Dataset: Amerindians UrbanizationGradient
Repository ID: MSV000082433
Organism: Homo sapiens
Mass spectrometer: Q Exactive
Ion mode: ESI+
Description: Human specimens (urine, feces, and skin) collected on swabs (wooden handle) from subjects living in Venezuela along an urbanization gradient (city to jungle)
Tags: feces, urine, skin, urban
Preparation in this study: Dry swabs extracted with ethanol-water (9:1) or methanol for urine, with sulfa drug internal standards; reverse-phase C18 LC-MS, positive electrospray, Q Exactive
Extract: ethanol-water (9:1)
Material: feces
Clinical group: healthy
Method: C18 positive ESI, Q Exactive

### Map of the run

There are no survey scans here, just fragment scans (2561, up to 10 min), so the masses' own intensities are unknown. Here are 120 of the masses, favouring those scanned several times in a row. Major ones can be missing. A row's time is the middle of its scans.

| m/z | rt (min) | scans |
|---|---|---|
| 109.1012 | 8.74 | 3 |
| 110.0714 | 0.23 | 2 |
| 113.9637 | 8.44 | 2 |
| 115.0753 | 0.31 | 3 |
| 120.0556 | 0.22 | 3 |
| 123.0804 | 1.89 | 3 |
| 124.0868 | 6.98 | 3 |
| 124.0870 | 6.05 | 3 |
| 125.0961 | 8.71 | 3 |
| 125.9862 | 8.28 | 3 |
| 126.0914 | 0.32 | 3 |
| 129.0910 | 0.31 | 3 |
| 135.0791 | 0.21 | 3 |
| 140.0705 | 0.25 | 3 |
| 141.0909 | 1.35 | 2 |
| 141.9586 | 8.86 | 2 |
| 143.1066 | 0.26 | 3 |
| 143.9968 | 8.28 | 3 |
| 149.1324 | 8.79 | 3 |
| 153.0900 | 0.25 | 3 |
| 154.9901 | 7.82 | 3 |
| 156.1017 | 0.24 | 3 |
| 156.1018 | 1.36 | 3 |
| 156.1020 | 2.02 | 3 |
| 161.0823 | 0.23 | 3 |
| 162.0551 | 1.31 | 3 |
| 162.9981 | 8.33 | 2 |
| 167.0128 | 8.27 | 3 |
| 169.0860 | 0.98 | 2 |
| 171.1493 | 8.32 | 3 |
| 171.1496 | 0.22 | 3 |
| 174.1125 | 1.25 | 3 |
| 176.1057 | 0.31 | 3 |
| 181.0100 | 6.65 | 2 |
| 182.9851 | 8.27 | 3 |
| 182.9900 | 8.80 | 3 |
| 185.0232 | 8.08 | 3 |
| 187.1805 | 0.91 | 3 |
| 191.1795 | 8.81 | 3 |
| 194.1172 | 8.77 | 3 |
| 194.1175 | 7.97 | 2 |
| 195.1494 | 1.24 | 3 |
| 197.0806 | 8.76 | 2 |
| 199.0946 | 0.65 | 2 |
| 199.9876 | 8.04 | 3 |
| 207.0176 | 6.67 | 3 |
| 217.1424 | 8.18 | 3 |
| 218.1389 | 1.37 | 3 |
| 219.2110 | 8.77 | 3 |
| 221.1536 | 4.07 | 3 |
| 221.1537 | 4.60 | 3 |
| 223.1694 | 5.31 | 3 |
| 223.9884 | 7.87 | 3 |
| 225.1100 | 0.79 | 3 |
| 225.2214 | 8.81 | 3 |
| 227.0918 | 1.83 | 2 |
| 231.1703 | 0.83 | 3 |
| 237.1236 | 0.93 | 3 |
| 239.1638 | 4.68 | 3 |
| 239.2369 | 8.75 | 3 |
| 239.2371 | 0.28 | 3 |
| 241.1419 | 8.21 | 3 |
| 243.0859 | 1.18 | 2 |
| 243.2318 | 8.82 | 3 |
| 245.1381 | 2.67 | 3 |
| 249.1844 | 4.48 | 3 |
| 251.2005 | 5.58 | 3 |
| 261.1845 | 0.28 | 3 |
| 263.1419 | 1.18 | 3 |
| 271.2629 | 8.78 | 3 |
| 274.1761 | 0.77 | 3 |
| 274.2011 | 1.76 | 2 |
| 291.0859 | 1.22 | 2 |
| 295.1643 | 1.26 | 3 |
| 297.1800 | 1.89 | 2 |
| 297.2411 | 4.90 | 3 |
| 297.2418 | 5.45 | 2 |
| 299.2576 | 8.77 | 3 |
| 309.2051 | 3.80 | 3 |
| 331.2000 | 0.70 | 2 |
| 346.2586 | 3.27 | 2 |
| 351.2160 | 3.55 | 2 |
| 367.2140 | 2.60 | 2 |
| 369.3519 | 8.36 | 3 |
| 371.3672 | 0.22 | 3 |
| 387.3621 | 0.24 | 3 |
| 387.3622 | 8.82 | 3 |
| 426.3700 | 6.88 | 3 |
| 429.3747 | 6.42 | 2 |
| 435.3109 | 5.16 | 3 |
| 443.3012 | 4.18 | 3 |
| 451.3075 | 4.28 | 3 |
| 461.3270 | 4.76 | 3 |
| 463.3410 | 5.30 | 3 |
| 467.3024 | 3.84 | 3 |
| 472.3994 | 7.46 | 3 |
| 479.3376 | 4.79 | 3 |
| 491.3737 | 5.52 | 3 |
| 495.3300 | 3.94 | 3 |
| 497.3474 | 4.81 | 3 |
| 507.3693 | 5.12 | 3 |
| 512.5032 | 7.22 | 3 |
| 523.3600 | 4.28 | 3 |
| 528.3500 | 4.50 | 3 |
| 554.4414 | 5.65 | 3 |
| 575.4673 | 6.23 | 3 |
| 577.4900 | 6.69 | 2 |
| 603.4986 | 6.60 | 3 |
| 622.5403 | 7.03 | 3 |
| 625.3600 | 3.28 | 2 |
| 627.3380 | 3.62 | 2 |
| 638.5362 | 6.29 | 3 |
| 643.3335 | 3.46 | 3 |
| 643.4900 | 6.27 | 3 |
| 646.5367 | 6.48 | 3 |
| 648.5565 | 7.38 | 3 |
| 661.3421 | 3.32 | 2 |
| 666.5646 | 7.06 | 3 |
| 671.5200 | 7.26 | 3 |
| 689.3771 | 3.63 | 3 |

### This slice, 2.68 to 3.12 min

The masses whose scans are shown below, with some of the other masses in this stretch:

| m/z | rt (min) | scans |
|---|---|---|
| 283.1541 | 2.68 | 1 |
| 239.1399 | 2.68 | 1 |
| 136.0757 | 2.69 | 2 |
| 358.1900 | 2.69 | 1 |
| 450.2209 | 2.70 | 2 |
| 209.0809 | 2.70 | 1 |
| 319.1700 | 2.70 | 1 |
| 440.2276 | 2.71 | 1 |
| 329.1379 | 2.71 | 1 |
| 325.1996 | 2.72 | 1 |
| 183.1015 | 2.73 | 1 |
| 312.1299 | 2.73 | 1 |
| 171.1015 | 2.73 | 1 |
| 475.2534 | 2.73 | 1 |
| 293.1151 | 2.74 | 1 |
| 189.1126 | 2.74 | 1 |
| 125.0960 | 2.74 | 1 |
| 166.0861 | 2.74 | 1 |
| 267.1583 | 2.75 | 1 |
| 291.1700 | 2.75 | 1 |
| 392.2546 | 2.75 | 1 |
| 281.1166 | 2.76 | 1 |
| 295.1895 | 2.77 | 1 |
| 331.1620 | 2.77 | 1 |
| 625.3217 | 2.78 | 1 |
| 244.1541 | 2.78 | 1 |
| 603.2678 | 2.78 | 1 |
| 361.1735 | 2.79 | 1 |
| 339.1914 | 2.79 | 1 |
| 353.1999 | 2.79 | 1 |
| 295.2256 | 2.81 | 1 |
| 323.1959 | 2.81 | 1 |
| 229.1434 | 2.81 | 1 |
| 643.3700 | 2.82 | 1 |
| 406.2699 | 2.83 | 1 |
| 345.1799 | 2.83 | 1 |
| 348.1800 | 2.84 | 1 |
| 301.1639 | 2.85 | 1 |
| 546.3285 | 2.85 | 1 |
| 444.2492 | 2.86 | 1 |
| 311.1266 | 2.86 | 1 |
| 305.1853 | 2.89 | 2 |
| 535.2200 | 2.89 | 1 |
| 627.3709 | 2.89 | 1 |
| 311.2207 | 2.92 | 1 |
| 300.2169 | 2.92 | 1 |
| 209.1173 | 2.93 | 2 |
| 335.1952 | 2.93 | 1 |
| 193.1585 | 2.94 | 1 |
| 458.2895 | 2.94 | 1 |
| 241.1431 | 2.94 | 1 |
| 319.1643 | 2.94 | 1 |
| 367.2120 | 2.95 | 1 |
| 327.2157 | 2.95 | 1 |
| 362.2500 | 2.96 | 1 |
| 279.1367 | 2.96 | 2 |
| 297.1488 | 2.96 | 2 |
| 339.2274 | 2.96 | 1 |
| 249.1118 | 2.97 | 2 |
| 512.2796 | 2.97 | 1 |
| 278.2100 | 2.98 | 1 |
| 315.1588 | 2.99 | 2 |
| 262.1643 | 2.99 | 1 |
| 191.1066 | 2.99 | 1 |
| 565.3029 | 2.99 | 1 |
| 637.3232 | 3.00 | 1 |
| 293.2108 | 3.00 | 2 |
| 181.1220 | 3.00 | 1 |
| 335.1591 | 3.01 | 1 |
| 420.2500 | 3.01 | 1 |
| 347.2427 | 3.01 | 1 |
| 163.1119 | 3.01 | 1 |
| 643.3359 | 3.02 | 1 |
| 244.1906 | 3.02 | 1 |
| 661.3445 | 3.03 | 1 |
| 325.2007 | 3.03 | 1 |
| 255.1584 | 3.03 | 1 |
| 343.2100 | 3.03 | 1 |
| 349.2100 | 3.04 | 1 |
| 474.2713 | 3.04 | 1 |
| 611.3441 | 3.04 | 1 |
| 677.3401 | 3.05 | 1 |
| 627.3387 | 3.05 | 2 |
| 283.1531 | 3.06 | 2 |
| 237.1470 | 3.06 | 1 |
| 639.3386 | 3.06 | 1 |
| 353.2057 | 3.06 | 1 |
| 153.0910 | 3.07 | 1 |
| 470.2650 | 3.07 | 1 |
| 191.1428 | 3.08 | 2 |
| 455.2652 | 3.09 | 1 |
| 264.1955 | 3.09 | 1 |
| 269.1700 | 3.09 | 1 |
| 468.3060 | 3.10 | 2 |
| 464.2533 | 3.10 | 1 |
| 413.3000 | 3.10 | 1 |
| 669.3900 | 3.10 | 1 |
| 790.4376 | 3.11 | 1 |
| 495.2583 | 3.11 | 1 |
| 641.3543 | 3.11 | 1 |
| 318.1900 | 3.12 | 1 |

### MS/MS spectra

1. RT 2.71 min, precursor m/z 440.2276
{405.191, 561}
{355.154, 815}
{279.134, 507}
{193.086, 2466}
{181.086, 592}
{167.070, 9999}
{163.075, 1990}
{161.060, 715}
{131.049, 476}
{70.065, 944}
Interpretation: Assigned product ions: 355.154 C21H23O5+, 193.086 C11H13O3+, 181.086 C10H13O3+, 167.070 C9H11O3+, 163.075 C10H11O2+, 161.060 C10H9O2+. [M+NH4]+ of C22H30O8; best candidate, uncertain: 5,5'-Dimethoxysecoisolariciresinol, COc1cc(CC(CO)C(CO)Cc2cc(OC)c(O)c(OC)c2)cc(OC)c1O. Class: Dibenzylbutane lignans.
Structure candidates for C22H30O8 [M+NH4]+, most likely first: 5,5'-Dimethoxysecoisolariciresinol, COc1cc(CC(CO)C(CO)Cc2cc(OC)c(O)c(OC)c2)cc(OC)c1O 0.53; not listed 0.47

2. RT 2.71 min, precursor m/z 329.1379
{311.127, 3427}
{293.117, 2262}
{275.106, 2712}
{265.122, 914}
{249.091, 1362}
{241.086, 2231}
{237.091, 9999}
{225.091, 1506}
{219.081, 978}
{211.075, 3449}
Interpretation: Assigned ions: 237.091 C16H13O2+, 211.075 C14H11O2+. The ion is C19H21O5+.

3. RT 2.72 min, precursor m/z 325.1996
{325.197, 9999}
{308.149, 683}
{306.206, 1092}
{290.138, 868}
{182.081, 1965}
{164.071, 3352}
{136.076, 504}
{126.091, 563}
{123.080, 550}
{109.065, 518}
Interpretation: Unknown.

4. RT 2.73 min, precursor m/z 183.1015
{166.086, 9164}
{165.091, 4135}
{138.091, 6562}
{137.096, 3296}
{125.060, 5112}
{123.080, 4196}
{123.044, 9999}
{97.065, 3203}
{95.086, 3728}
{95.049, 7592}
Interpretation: Losses from the precursor: H2O to 165.091, CH2O2 to 137.096, C2H4O2 to 123.080. C10H15O3+; most likely C10H14O3 as [M+H]+. No structure assigned.
Structure candidates for C10H14O3 [M+H]+, most likely first: Ramulosin, CC1CC2CCCC(O)=C2C(=O)O1 0.05; Xylariolide F, Cc1oc(=O)ccc1CCC(C)O 0.05; not listed 0.90

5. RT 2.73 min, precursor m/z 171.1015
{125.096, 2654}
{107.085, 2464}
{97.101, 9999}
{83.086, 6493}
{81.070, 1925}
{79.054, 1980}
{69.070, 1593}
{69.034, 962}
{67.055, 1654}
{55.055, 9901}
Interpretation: Assigned ions: 97.101 C7H13+, 55.055 C4H7+. The ion is C9H15O3+. Class: Lactones.

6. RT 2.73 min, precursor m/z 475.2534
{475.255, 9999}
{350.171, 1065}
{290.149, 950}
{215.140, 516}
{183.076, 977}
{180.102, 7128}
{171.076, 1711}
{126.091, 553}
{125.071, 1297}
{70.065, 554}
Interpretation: Fragments with one fitting formula: 70.065 C4H8N+. Tentative formulas, best first: C24H35N4O6+, score 0.08.

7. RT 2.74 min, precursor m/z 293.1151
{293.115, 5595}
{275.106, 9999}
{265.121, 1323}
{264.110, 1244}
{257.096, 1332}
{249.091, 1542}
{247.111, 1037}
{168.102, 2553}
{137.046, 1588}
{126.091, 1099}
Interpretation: Losses from the precursor: CO to 265.121, CH2O2 to 247.111.

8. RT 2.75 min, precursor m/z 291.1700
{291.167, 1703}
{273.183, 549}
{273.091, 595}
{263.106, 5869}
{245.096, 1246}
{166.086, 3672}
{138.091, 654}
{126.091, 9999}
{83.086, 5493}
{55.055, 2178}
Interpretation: Fragments with one fitting formula: 83.086 C6H11+, 55.055 C4H7+.

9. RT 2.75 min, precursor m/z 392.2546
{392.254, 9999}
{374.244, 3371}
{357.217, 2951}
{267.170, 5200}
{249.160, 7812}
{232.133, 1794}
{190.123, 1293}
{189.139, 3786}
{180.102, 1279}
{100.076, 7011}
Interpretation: Assigned ions: 374.244 C21H32N3O3+, 357.217 C21H29N2O3+, 267.170 C14H23N2O3+, 249.160 C14H21N2O2+, 189.139 C12H17N2+, 100.076 C5H10NO+. C21H34N3O4+; most likely C21H33N3O4 as [M+H]+. No structure assigned.

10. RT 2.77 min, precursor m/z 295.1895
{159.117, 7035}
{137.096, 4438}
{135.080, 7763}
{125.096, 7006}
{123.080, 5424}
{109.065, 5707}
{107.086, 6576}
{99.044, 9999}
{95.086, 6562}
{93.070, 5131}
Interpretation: Fragment formulas: 159.117 C12H15+, 135.080 C9H11O+, 99.044 C5H7O2+. C17H27O4+; most likely C17H26O4 as [M+H]+. No structure assigned.

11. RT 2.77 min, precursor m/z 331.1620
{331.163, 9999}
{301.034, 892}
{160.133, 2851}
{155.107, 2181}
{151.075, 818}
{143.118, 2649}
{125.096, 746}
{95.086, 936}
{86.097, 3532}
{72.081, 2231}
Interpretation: Fragments with one fitting formula: 95.086 C7H11+, 86.097 C5H12N+, 72.081 C4H10N+. Often a marker: 86.097 (leucine or isoleucine immonium); isomers are possible.

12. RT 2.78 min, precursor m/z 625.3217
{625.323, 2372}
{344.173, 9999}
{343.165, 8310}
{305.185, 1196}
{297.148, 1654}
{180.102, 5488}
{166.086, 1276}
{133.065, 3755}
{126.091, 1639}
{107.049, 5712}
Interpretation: C33H45N4O8+; most likely C33H44N4O8 as [M+H]+. No structure assigned. Class: Tetrapyrroles and derivatives.

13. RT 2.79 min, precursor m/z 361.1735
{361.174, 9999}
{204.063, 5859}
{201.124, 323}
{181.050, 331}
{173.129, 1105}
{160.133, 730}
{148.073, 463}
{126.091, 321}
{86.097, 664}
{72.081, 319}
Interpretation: Fragments with one fitting formula: 86.097 C5H12N+, 72.081 C4H10N+.

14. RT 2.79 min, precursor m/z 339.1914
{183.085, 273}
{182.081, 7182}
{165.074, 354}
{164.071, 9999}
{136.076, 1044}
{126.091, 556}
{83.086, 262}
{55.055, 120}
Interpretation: C17H27N2O5+; most likely C17H26N2O5 as [M+H]+. No structure assigned. This scan alone may not settle the call.

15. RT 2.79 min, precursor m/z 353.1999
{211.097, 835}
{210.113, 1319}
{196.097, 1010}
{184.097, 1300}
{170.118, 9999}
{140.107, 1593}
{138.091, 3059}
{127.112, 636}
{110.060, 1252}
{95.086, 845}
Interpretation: Fragments with one fitting formula: 95.086 C7H11+.

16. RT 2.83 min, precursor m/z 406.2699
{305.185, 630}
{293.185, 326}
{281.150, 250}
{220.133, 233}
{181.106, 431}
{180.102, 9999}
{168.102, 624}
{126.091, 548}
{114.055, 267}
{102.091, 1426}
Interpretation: Assigned ions: 305.185 C17H25N2O3+, 180.102 C10H14NO2+, 102.091 C5H12NO+. C22H36N3O4+; most likely C22H35N3O4 as [M+H]+. No structure assigned.
Structure candidates, most likely first: COCCn1c(C)cc(C(=O)N(CCCN2CCCC2=O)C2CCOCC2)c1C as [M+H]+ 0.08; CCNC(=NCC(O)c1cc(OC)ccc1OC)NC1CC(OCC)C12CCC2 as [M+H]+ 0.04; O=C1CC2(CCCC2)CC(=O)N1CCCCN1C(=O)CC2(CCCC2)CC1=O as [M+NH4]+ 0.03; not listed 0.85

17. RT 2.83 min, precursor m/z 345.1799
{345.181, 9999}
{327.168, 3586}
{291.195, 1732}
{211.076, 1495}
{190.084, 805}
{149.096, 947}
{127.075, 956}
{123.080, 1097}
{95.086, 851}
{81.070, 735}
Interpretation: Tentative composition C19H25N2O4+.
Structure candidates for C19H24N2O4 [M+H]+, most likely first: COc1ccccc1N1CCN(CC(O)c2ccc(O)c(O)c2)CC1 0.19; COc1ccc(-c2noc(C(=O)N3CCCCCC3)c2C(C)O)cc1 0.07; not listed 0.74

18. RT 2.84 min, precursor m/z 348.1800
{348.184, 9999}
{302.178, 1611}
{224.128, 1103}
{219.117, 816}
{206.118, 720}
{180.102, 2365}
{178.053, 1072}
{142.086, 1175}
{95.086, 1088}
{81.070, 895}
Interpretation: Fragments with one fitting formula: 95.086 C7H11+, 81.070 C6H9+.

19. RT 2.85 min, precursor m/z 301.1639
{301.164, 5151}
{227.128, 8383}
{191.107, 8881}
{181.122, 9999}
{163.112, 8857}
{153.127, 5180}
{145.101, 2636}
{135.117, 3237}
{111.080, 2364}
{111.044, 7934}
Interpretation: Fragment formulas: 227.128 C12H19O4+, 191.107 C12H15O2+, 181.122 C11H17O2+, 163.112 C11H15O+, 153.127 C10H17O+, 111.044 C6H7O2+. Tentative composition C15H25O6+.

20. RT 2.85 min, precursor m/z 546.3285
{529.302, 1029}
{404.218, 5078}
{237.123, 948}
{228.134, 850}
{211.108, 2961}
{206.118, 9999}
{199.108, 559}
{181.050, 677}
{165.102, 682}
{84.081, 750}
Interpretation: Losses from the precursor: NH3 to 529.302. C28H44N5O6+; most likely C28H43N5O6 as [M+H]+. No structure assigned. Class: Polypeptides. This scan alone may not settle the call.

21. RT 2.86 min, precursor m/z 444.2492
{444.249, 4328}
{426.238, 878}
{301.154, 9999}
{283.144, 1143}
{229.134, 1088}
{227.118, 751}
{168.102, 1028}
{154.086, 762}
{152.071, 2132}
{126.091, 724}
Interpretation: Assigned ions: 301.154 C17H21N2O3+, 283.144 C17H19N2O2+, 229.134 C14H17N2O+, 152.071 C8H10NO2+. C24H34N3O5+; most likely C24H33N3O5 as [M+H]+. No structure assigned. Class: Tetrapyrroles and derivatives.

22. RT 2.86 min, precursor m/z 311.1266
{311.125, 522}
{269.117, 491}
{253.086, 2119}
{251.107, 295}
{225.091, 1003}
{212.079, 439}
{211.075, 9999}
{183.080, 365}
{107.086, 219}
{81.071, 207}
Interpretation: Tentative composition C19H19O4+. This scan alone may not settle the call.

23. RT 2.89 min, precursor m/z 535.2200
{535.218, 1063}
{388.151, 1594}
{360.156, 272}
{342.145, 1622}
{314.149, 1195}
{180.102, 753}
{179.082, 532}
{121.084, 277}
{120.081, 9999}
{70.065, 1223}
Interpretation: Fragments: 388.151 C19H22N3O6+, 342.145 C18H20N3O4+, 120.081 C8H10N+. Tentative composition C28H31N4O7+.

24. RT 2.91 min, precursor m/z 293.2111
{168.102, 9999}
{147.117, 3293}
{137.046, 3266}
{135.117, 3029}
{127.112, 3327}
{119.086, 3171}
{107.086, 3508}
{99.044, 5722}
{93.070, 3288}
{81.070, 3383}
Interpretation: Fragments: 127.112 C8H15O+, 107.086 C8H11+, 99.044 C5H7O2+, 81.070 C6H9+. C18H29O3+; most likely C18H28O3 as [M+H]+. No structure assigned.

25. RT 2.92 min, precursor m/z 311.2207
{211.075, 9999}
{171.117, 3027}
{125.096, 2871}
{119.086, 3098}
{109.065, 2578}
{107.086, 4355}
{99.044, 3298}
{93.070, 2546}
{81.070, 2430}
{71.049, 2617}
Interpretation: The ion is C18H31O4+.

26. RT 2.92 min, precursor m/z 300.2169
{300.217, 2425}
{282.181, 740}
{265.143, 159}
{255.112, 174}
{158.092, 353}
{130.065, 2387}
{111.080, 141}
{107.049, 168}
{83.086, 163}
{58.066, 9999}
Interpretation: Tentative formulas, best first: C16H30NO4+, score 0.54. Assuming C16H30NO4+: assigned product ions: 130.065 C9H8N+, 58.066 C3H8N+.

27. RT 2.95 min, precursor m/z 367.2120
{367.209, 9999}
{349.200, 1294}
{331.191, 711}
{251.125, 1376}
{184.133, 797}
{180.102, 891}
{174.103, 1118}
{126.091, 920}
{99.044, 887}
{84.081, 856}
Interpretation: Losses from the precursor: H2O to 349.200, 2 H2O to 331.191. Fragments with one fitting formula: 84.081 C5H10N+. Often a marker: 84.081 (lysine or pipecolate immonium); isomers are possible.

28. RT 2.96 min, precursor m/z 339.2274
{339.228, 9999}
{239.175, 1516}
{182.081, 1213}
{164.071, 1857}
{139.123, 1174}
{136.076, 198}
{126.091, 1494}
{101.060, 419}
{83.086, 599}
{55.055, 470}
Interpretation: Tentative composition C18H31N2O4+. Another ion of the same compound would help confirm this.

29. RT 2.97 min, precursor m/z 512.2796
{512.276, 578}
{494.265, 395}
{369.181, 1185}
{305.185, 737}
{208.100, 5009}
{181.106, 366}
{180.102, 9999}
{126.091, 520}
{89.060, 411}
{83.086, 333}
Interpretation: Assigned ions: 208.100 C8H18NO3S+, 180.102 C10H14NO2+. Tentative composition C25H42N3O6S+.

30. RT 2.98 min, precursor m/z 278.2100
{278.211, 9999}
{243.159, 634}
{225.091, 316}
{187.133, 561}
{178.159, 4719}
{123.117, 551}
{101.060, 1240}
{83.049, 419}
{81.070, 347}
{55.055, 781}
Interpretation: Peaks explained: 178.159 C12H20N+, 123.117 C9H15+, 101.060 C5H9O2+, 55.055 C4H7+. The ion is C17H28NO2+.

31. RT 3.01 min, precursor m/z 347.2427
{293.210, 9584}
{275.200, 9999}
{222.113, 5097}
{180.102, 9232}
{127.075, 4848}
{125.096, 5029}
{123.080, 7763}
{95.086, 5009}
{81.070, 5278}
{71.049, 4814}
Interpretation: Peaks explained: 293.210 C18H29O3+, 275.200 C18H27O2+. C18H35O6+; most likely C18H34O6 as [M+H]+. No structure assigned. Class: Fatty Acyls.

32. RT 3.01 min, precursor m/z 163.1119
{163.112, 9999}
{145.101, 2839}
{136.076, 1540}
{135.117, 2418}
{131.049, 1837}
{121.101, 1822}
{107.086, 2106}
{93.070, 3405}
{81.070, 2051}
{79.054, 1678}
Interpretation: Assigned product ions: 145.101 C11H13+, 107.086 C8H11+, 93.070 C7H9+, 81.070 C6H9+. The ion is C11H15O+.

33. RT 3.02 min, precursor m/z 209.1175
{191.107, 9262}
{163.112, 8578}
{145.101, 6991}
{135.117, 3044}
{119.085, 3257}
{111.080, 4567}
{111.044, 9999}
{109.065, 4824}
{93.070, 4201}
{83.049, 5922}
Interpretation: The ion is C12H17O3+.

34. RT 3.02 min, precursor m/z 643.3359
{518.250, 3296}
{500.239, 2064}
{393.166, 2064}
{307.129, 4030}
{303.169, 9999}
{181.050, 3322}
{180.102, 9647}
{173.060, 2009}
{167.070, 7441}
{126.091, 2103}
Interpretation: Tentative composition C33H47N4O9+. Another ion of the same compound would help confirm this.

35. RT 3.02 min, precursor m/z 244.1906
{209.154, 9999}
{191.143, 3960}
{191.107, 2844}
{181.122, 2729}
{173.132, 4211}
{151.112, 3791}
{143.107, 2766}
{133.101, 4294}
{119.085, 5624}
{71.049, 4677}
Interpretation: Assigned product ions: 209.154 C13H21O2+, 119.085 C9H11+. C13H26NO3+; most likely C13H22O3 as [M+NH4]+. No structure assigned.

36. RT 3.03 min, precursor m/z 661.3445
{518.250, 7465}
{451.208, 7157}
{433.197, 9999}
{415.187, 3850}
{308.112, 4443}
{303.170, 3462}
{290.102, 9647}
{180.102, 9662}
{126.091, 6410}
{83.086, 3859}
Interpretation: Peaks explained: 518.250 C26H36N3O8+, 451.208 C22H31N2O8+, 433.197 C22H29N2O7+, 290.102 C15H16NO5+, 180.102 C10H14NO2+, 126.091 C7H12NO+. Tentative composition C33H49N4O10+.

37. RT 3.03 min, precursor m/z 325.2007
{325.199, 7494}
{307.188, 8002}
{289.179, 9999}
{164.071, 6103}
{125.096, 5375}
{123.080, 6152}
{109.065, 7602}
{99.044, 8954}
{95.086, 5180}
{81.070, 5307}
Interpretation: Losses from the precursor: 2 H2O to 289.179. Fragments: 289.179 C18H25O3+, 109.065 C7H9O+, 99.044 C5H7O2+. Tentative composition C18H29O5+.

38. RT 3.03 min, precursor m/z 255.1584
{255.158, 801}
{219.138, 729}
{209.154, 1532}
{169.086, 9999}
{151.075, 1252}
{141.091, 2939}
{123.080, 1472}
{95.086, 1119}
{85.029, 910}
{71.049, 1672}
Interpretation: Peaks explained: 209.154 C13H21O2+, 169.086 C9H13O3+, 151.075 C9H11O2+, 141.091 C8H13O2+, 123.080 C8H11O+, 71.049 C4H7O+. The ion is C14H23O4+.

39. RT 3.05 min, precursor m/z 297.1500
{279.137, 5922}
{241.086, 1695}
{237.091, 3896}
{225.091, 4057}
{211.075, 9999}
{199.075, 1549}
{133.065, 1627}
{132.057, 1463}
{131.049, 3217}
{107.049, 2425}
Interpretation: Fragments: 279.137 C19H19O2+, 225.091 C15H13O2+, 211.075 C14H11O2+. C19H21O3+; most likely C19H20O3 as [M+H]+. No structure assigned.

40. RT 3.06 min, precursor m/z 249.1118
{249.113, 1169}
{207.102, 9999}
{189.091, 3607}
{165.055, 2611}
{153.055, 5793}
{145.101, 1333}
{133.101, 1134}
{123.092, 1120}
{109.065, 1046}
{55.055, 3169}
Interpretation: The ion is C14H17O4+.

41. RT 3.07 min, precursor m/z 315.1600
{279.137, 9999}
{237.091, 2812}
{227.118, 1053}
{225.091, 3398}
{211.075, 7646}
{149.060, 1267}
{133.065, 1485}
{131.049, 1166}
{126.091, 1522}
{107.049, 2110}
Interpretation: C19H23O4+; most likely C19H22O4 as [M+H]+. No structure assigned.
Structure candidates for C19H22O4 [M+H]+, most likely first: Oc1ccc2cc1Oc1ccc(cc1)CCC(O)CC(O)CC2 0.15; Oc1ccc2cc1Oc1ccc(cc1)CCCCC(O)C(O)C2 (in silico) 0.05; not listed 0.80

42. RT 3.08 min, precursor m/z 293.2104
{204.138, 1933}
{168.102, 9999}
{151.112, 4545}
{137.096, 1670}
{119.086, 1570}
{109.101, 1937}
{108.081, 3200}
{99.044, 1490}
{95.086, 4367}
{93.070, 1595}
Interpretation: Fragment formulas: 151.112 C10H15O+, 137.096 C9H13O+, 119.086 C9H11+, 109.101 C8H13+, 95.086 C7H11+, 93.070 C7H9+. The ion is C18H29O3+. Class: Fatty Acyls.

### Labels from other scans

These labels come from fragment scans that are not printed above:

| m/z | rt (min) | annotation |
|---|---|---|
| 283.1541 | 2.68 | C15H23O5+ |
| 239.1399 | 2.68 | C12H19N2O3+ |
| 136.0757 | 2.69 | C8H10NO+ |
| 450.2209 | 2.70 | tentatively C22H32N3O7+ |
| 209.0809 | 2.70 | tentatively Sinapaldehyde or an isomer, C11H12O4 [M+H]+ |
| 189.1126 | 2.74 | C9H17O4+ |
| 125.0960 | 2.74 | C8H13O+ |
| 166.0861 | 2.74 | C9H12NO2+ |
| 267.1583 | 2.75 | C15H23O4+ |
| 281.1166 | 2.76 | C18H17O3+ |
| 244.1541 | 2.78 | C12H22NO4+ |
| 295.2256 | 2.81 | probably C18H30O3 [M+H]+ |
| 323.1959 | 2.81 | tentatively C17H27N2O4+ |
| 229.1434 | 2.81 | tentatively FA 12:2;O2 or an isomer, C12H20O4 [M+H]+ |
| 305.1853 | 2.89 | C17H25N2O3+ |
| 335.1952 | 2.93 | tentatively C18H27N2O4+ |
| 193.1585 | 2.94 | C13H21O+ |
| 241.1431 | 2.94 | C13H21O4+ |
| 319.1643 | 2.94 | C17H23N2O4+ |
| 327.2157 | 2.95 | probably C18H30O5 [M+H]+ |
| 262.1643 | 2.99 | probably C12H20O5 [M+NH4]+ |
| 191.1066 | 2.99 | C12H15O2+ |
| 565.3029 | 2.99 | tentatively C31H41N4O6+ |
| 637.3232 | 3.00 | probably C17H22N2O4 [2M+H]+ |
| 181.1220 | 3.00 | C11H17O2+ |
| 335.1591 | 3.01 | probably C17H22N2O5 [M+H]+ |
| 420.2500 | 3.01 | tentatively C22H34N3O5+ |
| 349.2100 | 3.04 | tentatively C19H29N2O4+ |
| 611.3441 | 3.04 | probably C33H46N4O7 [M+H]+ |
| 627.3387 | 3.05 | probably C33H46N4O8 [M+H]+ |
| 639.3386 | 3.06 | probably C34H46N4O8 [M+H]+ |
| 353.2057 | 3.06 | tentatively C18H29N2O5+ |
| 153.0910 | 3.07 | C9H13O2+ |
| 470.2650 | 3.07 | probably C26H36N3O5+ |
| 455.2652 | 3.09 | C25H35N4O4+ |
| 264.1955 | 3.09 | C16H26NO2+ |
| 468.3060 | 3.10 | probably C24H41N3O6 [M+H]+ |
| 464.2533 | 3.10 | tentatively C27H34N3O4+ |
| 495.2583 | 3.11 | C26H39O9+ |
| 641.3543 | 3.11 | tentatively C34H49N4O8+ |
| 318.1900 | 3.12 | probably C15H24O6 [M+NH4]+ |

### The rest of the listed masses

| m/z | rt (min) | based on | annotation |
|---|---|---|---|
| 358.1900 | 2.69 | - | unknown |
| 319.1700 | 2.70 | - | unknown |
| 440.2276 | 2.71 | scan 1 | tentatively 5,5'-Dimethoxysecoisolariciresinol, C22H30O8 [M+NH4]+ |
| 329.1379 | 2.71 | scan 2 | C19H21O5+ |
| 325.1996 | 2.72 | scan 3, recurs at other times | unknown (perhaps background, or a peak's tail) |
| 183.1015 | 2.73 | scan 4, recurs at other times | probably C10H14O3 [M+H]+ (perhaps background, or a peak's tail) |
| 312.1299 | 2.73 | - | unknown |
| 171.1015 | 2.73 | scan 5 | C9H15O3+ |
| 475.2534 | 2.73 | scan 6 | unknown |
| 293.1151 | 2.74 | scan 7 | unknown |
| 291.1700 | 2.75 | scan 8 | unknown |
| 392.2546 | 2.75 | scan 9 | probably C21H33N3O4 [M+H]+ |
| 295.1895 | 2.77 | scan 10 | probably C17H26O4 [M+H]+ |
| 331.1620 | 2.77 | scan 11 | unknown |
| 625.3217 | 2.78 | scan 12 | probably C33H44N4O8 [M+H]+ |
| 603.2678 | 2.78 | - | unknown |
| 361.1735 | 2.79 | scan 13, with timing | probably [M+Na]+ of the molecule that gives 339.1914 (C17H26N2O5) |
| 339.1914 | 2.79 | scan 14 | probably C17H26N2O5 [M+H]+ |
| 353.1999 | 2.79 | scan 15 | unknown |
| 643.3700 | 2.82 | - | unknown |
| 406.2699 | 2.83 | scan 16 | probably C22H35N3O4 [M+H]+ |
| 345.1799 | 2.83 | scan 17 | tentatively C19H25N2O4+ |
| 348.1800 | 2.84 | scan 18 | unknown |
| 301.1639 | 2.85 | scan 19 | tentatively C15H25O6+ |
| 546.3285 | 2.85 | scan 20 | probably C28H43N5O6 [M+H]+ |
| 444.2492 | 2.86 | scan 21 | probably C24H33N3O5 [M+H]+ |
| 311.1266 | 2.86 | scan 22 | tentatively C19H19O4+ |
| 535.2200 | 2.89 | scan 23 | tentatively C28H31N4O7+ |
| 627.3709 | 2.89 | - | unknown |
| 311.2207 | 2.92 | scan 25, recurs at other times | C18H31O4+ (perhaps background, or a peak's tail) |
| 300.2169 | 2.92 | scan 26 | unknown |
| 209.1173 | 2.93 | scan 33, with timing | probably [M+H-2H2O]+ of the molecule that gives 262.1643 (C12H20O5) |
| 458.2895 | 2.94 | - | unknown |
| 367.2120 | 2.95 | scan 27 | unknown |
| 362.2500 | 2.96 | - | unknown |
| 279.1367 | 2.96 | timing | probably [M+H-2H2O]+ of the molecule that gives 315.1588 (C19H22O4) |
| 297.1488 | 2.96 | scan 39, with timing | probably [M+H-H2O]+ of the molecule that gives 315.1588 (C19H22O4) |
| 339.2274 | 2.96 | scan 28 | tentatively C18H31N2O4+ |
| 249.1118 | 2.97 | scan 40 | C14H17O4+ |
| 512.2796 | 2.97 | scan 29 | tentatively C25H42N3O6S+ |
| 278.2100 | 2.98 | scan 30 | C17H28NO2+ |
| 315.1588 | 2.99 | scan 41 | probably C19H22O4 [M+H]+ |
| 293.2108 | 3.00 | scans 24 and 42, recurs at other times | probably C18H28O3 [M+H]+ (perhaps background, or a peak's tail) |
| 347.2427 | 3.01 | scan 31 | probably C18H34O6 [M+H]+ |
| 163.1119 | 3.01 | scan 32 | C11H15O+ |
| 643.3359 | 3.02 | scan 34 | tentatively C33H47N4O9+ |
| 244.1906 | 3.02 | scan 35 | probably C13H22O3 [M+NH4]+ |
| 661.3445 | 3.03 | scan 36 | tentatively C33H49N4O10+ |
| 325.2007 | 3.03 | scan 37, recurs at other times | tentatively C18H29O5+ (perhaps background, or a peak's tail) |
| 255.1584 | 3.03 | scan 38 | C14H23O4+ |
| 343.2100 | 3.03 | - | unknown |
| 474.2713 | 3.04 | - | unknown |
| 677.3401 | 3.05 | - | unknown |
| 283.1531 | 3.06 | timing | probably [M+H-H2O]+ of the molecule that gives 318.1900 (C15H24O6) |
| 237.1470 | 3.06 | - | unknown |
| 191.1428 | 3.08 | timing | probably [M+H-2H2O]+ of the molecule that gives 244.1906 (C13H22O3) |
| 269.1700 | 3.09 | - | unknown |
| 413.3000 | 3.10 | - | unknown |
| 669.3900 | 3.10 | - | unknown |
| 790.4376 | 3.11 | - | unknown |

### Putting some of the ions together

- At 2.79 min, 2 masses probably come from one molecule, C17H26N2O5: 339.1914 [M+H]+ and 361.1735 [M+Na]+.
- At 2.99 min, 3 masses probably come from one molecule, C19H22O4: 315.1588 [M+H]+, 297.1488 [M+H-H2O]+ and 279.1367 [M+H-2H2O]+.
- At 2.99 min, 2 masses probably come from one molecule, C12H20O5: 262.1643 [M+NH4]+ and 209.1173 [M+H-2H2O]+.
- At 3.02 min, 2 masses probably come from one molecule, C13H22O3: 244.1906 [M+NH4]+ and 191.1428 [M+H-2H2O]+.
- At 3.12 min, 2 masses probably come from one molecule, C15H24O6: 318.1900 [M+NH4]+ and 283.1531 [M+H-H2O]+.